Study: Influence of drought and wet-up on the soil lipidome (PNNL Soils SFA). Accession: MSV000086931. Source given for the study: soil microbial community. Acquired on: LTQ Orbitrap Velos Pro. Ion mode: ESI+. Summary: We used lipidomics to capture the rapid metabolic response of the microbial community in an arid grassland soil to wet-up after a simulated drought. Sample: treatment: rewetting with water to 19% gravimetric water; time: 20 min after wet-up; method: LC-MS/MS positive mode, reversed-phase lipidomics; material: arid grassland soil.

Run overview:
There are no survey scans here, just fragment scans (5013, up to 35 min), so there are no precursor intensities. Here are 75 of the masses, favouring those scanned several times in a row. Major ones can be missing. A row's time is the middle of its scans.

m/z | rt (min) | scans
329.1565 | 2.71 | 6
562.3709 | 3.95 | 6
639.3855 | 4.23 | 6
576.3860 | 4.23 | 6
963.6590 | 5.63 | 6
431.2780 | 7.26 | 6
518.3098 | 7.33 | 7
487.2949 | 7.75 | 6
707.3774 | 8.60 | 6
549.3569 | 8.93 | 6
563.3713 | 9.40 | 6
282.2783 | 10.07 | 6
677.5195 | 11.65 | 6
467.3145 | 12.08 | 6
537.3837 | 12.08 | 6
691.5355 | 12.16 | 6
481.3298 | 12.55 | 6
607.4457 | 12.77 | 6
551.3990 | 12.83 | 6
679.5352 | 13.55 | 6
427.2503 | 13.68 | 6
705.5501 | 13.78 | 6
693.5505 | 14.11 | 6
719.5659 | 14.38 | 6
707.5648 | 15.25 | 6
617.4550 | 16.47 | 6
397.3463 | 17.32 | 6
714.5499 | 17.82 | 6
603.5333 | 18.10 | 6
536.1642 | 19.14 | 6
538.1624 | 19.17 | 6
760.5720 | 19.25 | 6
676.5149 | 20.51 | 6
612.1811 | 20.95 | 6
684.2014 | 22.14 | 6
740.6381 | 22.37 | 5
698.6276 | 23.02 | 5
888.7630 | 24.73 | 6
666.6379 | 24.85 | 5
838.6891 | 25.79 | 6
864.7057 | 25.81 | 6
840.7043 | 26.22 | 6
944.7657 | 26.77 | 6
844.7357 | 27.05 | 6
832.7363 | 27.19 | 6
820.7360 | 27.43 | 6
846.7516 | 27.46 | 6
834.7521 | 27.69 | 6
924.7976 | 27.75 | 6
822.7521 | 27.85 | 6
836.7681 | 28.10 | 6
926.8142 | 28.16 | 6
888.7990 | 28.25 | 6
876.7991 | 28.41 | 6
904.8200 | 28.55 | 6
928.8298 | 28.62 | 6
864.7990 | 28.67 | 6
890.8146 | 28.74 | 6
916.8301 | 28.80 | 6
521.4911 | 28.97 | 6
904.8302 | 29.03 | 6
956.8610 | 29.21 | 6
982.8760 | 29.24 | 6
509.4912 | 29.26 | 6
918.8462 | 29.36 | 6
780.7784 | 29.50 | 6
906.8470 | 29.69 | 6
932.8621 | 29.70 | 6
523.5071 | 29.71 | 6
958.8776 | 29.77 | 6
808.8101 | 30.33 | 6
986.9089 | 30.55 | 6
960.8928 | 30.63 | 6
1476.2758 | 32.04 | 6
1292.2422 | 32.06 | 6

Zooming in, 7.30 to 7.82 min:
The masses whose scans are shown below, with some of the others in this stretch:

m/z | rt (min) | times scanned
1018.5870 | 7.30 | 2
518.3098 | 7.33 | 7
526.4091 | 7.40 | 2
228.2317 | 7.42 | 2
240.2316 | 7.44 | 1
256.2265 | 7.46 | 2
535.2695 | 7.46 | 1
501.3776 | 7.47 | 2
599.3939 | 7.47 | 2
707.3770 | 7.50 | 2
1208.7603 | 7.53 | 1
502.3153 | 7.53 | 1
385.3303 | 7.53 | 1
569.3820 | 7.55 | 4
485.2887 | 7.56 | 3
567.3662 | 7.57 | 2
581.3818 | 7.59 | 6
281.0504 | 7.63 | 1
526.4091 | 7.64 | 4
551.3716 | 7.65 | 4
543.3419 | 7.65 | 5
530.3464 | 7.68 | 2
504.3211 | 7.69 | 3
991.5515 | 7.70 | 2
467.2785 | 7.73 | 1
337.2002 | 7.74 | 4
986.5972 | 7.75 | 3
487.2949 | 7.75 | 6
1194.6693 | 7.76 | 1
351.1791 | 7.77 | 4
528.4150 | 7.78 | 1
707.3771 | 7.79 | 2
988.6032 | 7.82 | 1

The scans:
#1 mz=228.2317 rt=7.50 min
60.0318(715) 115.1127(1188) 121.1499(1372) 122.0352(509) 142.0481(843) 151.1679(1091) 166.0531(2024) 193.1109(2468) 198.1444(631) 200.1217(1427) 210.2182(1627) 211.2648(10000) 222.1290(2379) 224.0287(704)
Tentative composition C14H30NO+. Much of the strong signal is not assigned to this ion.

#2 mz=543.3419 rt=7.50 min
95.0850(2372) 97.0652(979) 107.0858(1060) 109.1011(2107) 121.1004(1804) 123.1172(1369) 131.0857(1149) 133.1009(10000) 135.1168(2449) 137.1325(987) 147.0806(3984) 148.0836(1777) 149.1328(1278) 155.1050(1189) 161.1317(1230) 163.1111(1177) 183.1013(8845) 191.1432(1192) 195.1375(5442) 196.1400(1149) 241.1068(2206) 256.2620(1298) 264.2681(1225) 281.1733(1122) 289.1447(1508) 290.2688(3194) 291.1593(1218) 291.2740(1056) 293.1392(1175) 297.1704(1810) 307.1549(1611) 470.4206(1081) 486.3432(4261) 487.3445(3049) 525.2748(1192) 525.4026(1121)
Tentative composition C31H47N2O6+. This scan alone may not settle the call. Confidence 0.80.
Assigned peaks: 95.0850 = C7H11+; 97.0652 = C6H9O+; 107.0858 = C8H11+; 109.1011 = C8H13+; 121.1004 = C9H13+; 123.1172 = C9H15+; 131.0857 = C10H11+; 133.1009 = C10H13+; 135.1168 = C10H15+; 137.1325 = C10H17+; 147.0806 = C10H11O+; 149.1328 = C11H17+; 161.1317 = C12H17+; 163.1111 = C11H15O+; 183.1013 = C10H15O3+; 191.1432 = C13H19O+; 195.1375 = C12H19O2+; 241.1068 = C12H17O5+; 256.2620 = C16H34NO+; 264.2681 = C18H34N+; 281.1733 = C16H25O4+; 289.1447 = C20H19NO+•; 290.2688 = C16H36NO3+; 291.1593 = C17H23O4+; 293.1392 = C19H19NO2+•; 297.1704 = C19H23NO2+•; 307.1549 = C20H21NO2+•; 486.3432 = C29H46N2O4+•

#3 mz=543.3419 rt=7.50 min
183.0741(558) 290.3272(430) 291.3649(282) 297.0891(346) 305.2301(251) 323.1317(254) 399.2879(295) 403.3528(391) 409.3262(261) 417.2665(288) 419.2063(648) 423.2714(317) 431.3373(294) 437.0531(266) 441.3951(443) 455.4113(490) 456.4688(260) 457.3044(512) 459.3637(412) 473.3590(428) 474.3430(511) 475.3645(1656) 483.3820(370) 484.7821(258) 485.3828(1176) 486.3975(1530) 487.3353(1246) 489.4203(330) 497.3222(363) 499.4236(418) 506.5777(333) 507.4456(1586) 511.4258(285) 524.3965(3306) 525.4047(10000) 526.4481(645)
Tentative composition C31H47N2O6+. This scan alone may not settle the call. Much of the strong signal is not assigned to this ion.

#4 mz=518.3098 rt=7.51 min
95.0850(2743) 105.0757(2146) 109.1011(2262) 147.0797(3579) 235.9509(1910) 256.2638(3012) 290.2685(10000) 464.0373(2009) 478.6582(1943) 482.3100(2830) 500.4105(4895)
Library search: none. Formula: undetermined. Small ions: 109.1011 C8H13+, 95.0850 C7H11+.

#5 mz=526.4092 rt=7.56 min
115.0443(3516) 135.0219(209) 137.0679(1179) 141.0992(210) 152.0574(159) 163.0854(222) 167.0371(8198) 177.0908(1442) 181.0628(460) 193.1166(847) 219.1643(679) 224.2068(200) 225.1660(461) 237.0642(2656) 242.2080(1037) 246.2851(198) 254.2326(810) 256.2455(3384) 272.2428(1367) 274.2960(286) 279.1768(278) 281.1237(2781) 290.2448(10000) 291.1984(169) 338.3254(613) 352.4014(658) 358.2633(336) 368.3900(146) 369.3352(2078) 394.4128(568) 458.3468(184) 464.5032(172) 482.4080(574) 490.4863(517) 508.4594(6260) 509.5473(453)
Tentative composition C30H56NO6+. This scan alone may not settle the call.

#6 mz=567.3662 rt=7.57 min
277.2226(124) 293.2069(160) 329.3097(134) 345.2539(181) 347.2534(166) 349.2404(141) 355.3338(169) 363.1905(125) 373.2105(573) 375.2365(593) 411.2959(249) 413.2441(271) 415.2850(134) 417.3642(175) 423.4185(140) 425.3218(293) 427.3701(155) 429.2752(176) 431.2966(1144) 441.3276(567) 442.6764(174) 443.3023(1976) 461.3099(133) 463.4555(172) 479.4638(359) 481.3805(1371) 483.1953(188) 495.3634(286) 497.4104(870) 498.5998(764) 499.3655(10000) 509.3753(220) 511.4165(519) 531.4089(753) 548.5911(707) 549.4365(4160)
The ion is C35H51O6+. This scan alone may not settle the call. Much of the strong signal is not assigned to this ion.

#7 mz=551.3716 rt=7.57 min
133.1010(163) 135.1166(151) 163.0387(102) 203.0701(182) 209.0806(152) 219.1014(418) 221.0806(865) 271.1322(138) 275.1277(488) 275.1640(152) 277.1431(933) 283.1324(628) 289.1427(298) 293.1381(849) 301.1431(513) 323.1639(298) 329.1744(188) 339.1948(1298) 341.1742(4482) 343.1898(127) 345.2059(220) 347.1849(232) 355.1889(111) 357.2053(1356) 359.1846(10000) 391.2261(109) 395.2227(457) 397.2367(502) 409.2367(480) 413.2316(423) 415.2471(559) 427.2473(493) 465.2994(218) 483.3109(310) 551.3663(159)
Ion C35H51O5+, likely [M+H]+ of C35H50O5; structure open. Confidence 0.75. Likely class: Prenol lipids.
Assigned peaks: 219.1014 = C13H15O3+; 221.0806 = C12H13O4+; 275.1277 = C16H19O4+; 277.1431 = C16H21O4+; 283.1324 = C18H19O3+; 293.1381 = C16H21O5+; 301.1431 = C18H21O4+; 339.1948 = C22H27O3+; 341.1742 = C21H25O4+; 357.2053 = C22H29O4+; 359.1846 = C21H27O5+; 397.2367 = C25H33O4+; 409.2367 = C26H33O4+; 413.2316 = C25H33O5+; 415.2471 = C25H35O5+; 427.2473 = C26H35O5+; 551.3663 = C35H51O5+ precursor

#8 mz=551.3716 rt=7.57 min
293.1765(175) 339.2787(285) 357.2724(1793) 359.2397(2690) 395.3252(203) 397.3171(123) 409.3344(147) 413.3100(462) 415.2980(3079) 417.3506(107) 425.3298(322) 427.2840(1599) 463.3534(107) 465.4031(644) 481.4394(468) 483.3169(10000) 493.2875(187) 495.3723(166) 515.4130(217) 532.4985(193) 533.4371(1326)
Tentative composition C35H51O5+. This scan alone may not settle the call. Much of the strong signal is not assigned to this ion.

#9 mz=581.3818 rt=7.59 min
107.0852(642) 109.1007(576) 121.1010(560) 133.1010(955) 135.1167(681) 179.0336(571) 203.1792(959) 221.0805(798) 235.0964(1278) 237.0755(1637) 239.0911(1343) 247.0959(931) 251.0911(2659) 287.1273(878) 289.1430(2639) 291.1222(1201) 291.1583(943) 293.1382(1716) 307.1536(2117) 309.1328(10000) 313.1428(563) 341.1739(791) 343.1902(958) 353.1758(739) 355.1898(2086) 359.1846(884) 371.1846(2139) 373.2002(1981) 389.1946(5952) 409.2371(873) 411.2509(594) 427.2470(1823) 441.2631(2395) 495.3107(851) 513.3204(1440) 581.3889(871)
Tentative composition C36H53O6+. Confidence 0.58.
Assigned peaks: 107.0852 = C8H11+; 109.1007 = C8H13+; 121.1010 = C9H13+; 133.1010 = C10H13+; 135.1167 = C10H15+; 179.0336 = C9H7O4+; 203.1792 = C15H23+; 221.0805 = C12H13O4+; 235.0964 = C13H15O4+; 237.0755 = C12H13O5+; 239.0911 = C12H15O5+; 247.0959 = C14H15O4+; 251.0911 = C13H15O5+; 287.1273 = C17H19O4+; 289.1430 = C17H21O4+; 291.1222 = C16H19O5+; 291.1583 = C17H23O4+; 293.1382 = C16H21O5+; 307.1536 = C17H23O5+; 309.1328 = C16H21O6+; 313.1428 = C19H21O4+; 341.1739 = C21H25O4+; 343.1902 = C21H27O4+; 355.1898 = C22H27O4+; 359.1846 = C21H27O5+; 371.1846 = C22H27O5+; 373.2002 = C22H29O5+; 389.1946 = C22H29O6+; 409.2371 = C26H33O4+; 411.2509 = C26H35O4+; 427.2470 = C26H35O5+; 441.2631 = C27H37O5+; 495.3107 = C31H43O5+; 513.3204 = C31H45O6+; 581.3889 = C36H53O6+ precursor

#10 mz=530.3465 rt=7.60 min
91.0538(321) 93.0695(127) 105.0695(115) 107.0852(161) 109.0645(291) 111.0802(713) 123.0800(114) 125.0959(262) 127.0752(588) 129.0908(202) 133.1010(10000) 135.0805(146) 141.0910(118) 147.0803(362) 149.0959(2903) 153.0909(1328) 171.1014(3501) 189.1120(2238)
Ion C31H48NO6+, likely [M+NH4]+ of C31H44O6; structure open. Confidence 0.88. Likely class: Benzene and substituted derivatives.
Assigned peaks: 111.0802 = C7H11O+; 127.0752 = C7H11O2+; 133.1010 = C10H13+; 149.0959 = C10H13O+; 153.0909 = C9H13O2+; 171.1014 = C9H15O3+; 189.1120 = C9H17O4+

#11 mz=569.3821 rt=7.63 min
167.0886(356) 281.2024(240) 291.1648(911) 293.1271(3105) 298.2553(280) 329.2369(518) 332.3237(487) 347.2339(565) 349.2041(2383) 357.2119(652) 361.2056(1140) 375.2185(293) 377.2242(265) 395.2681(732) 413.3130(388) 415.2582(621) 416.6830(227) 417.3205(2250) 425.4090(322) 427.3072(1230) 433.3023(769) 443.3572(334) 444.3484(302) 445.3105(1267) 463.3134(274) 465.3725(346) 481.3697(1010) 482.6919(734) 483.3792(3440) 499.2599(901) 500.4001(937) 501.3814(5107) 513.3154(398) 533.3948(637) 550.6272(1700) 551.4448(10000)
The ion is C35H53O6+. This scan alone may not settle the call. Much of the strong signal is not assigned to this ion.

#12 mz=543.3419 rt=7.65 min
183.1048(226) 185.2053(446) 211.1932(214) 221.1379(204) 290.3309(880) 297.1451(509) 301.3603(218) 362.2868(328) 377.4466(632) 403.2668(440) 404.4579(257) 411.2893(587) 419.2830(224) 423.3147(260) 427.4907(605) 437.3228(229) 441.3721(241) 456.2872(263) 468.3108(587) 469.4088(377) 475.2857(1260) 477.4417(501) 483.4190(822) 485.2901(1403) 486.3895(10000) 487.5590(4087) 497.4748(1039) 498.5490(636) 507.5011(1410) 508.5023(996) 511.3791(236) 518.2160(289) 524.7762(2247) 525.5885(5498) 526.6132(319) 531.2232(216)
Tentative composition C31H47N2O6+. This scan alone may not settle the call. Much of the strong signal is not assigned to this ion.

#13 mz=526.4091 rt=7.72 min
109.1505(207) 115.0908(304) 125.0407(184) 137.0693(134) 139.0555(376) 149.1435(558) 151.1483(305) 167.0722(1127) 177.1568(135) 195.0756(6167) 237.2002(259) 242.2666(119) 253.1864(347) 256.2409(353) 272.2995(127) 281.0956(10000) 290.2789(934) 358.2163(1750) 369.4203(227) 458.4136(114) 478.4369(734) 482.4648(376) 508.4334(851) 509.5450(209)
The ion is C30H56NO6+. This scan alone may not settle the call.

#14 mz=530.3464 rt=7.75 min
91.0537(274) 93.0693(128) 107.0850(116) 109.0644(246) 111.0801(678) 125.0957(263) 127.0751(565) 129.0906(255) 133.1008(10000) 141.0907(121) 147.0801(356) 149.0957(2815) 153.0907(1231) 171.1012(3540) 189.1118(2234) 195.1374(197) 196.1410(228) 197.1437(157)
Ion C31H48NO6+, likely [M+NH4]+ of C31H44O6; structure open. Confidence 0.86.
Assigned peaks: 111.0801 = C7H11O+; 127.0751 = C7H11O2+; 133.1008 = C10H13+; 149.0957 = C10H13O+; 153.0907 = C9H13O2+; 171.1012 = C9H15O3+; 189.1118 = C9H17O4+

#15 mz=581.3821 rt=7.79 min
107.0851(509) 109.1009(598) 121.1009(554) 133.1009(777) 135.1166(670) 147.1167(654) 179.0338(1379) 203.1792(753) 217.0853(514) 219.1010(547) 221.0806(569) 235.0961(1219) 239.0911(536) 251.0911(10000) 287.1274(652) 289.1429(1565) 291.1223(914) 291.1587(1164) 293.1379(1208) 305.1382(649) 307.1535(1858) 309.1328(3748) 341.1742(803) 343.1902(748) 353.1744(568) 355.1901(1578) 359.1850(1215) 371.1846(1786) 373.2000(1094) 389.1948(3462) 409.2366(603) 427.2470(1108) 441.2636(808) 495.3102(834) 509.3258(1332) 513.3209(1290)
Tentative composition C36H53O6+. Confidence 0.58.
Assigned peaks: 107.0851 = C8H11+; 109.1009 = C8H13+; 121.1009 = C9H13+; 133.1009 = C10H13+; 135.1166 = C10H15+; 147.1167 = C11H15+; 179.0338 = C9H7O4+; 203.1792 = C15H23+; 217.0853 = C13H13O3+; 219.1010 = C13H15O3+; 221.0806 = C12H13O4+; 235.0961 = C13H15O4+; 239.0911 = C12H15O5+; 251.0911 = C13H15O5+; 287.1274 = C17H19O4+; 289.1429 = C17H21O4+; 291.1223 = C16H19O5+; 291.1587 = C17H23O4+; 293.1379 = C16H21O5+; 305.1382 = C17H21O5+; 307.1535 = C17H23O5+; 309.1328 = C16H21O6+; 341.1742 = C21H25O4+; 343.1902 = C21H27O4+; 353.1744 = C22H25O4+; 355.1901 = C22H27O4+; 359.1850 = C21H27O5+; 371.1846 = C22H27O5+; 373.2000 = C22H29O5+; 389.1948 = C22H29O6+; 409.2366 = C26H33O4+; 427.2470 = C26H35O5+; 441.2636 = C27H37O5+; 495.3102 = C31H43O5+; 509.3258 = C32H45O5+; 513.3209 = C31H45O6+

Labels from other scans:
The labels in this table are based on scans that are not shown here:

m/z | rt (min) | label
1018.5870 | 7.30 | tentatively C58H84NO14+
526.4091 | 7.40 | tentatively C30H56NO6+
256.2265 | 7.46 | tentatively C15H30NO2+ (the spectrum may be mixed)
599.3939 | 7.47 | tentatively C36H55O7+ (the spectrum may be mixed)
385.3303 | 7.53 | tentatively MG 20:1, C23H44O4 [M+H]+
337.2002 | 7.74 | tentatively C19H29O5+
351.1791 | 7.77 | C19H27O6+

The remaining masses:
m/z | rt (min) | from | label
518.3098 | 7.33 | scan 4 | unknown
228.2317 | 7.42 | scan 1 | tentatively C14H30NO+ (the spectrum may be mixed)
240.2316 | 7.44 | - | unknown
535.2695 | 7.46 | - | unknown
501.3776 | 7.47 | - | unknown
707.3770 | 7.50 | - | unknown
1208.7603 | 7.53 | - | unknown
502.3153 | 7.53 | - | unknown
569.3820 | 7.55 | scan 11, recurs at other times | probably C35H53O6+ (the spectrum may be mixed) (perhaps background, or a peak's tail)
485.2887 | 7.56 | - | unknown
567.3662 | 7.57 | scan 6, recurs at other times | probably C35H51O6+ (the spectrum may be mixed) (perhaps background, or a peak's tail)
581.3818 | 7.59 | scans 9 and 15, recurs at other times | tentatively C36H53O6+ (perhaps background, or a peak's tail)
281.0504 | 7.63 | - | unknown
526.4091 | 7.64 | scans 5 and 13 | tentatively C30H56NO6+
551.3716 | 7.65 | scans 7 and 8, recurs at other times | probably C35H50O5 [M+H]+ (perhaps background, or a peak's tail)
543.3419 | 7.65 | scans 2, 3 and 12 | tentatively C31H47N2O6+
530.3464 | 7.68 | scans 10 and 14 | probably C31H44O6 [M+NH4]+
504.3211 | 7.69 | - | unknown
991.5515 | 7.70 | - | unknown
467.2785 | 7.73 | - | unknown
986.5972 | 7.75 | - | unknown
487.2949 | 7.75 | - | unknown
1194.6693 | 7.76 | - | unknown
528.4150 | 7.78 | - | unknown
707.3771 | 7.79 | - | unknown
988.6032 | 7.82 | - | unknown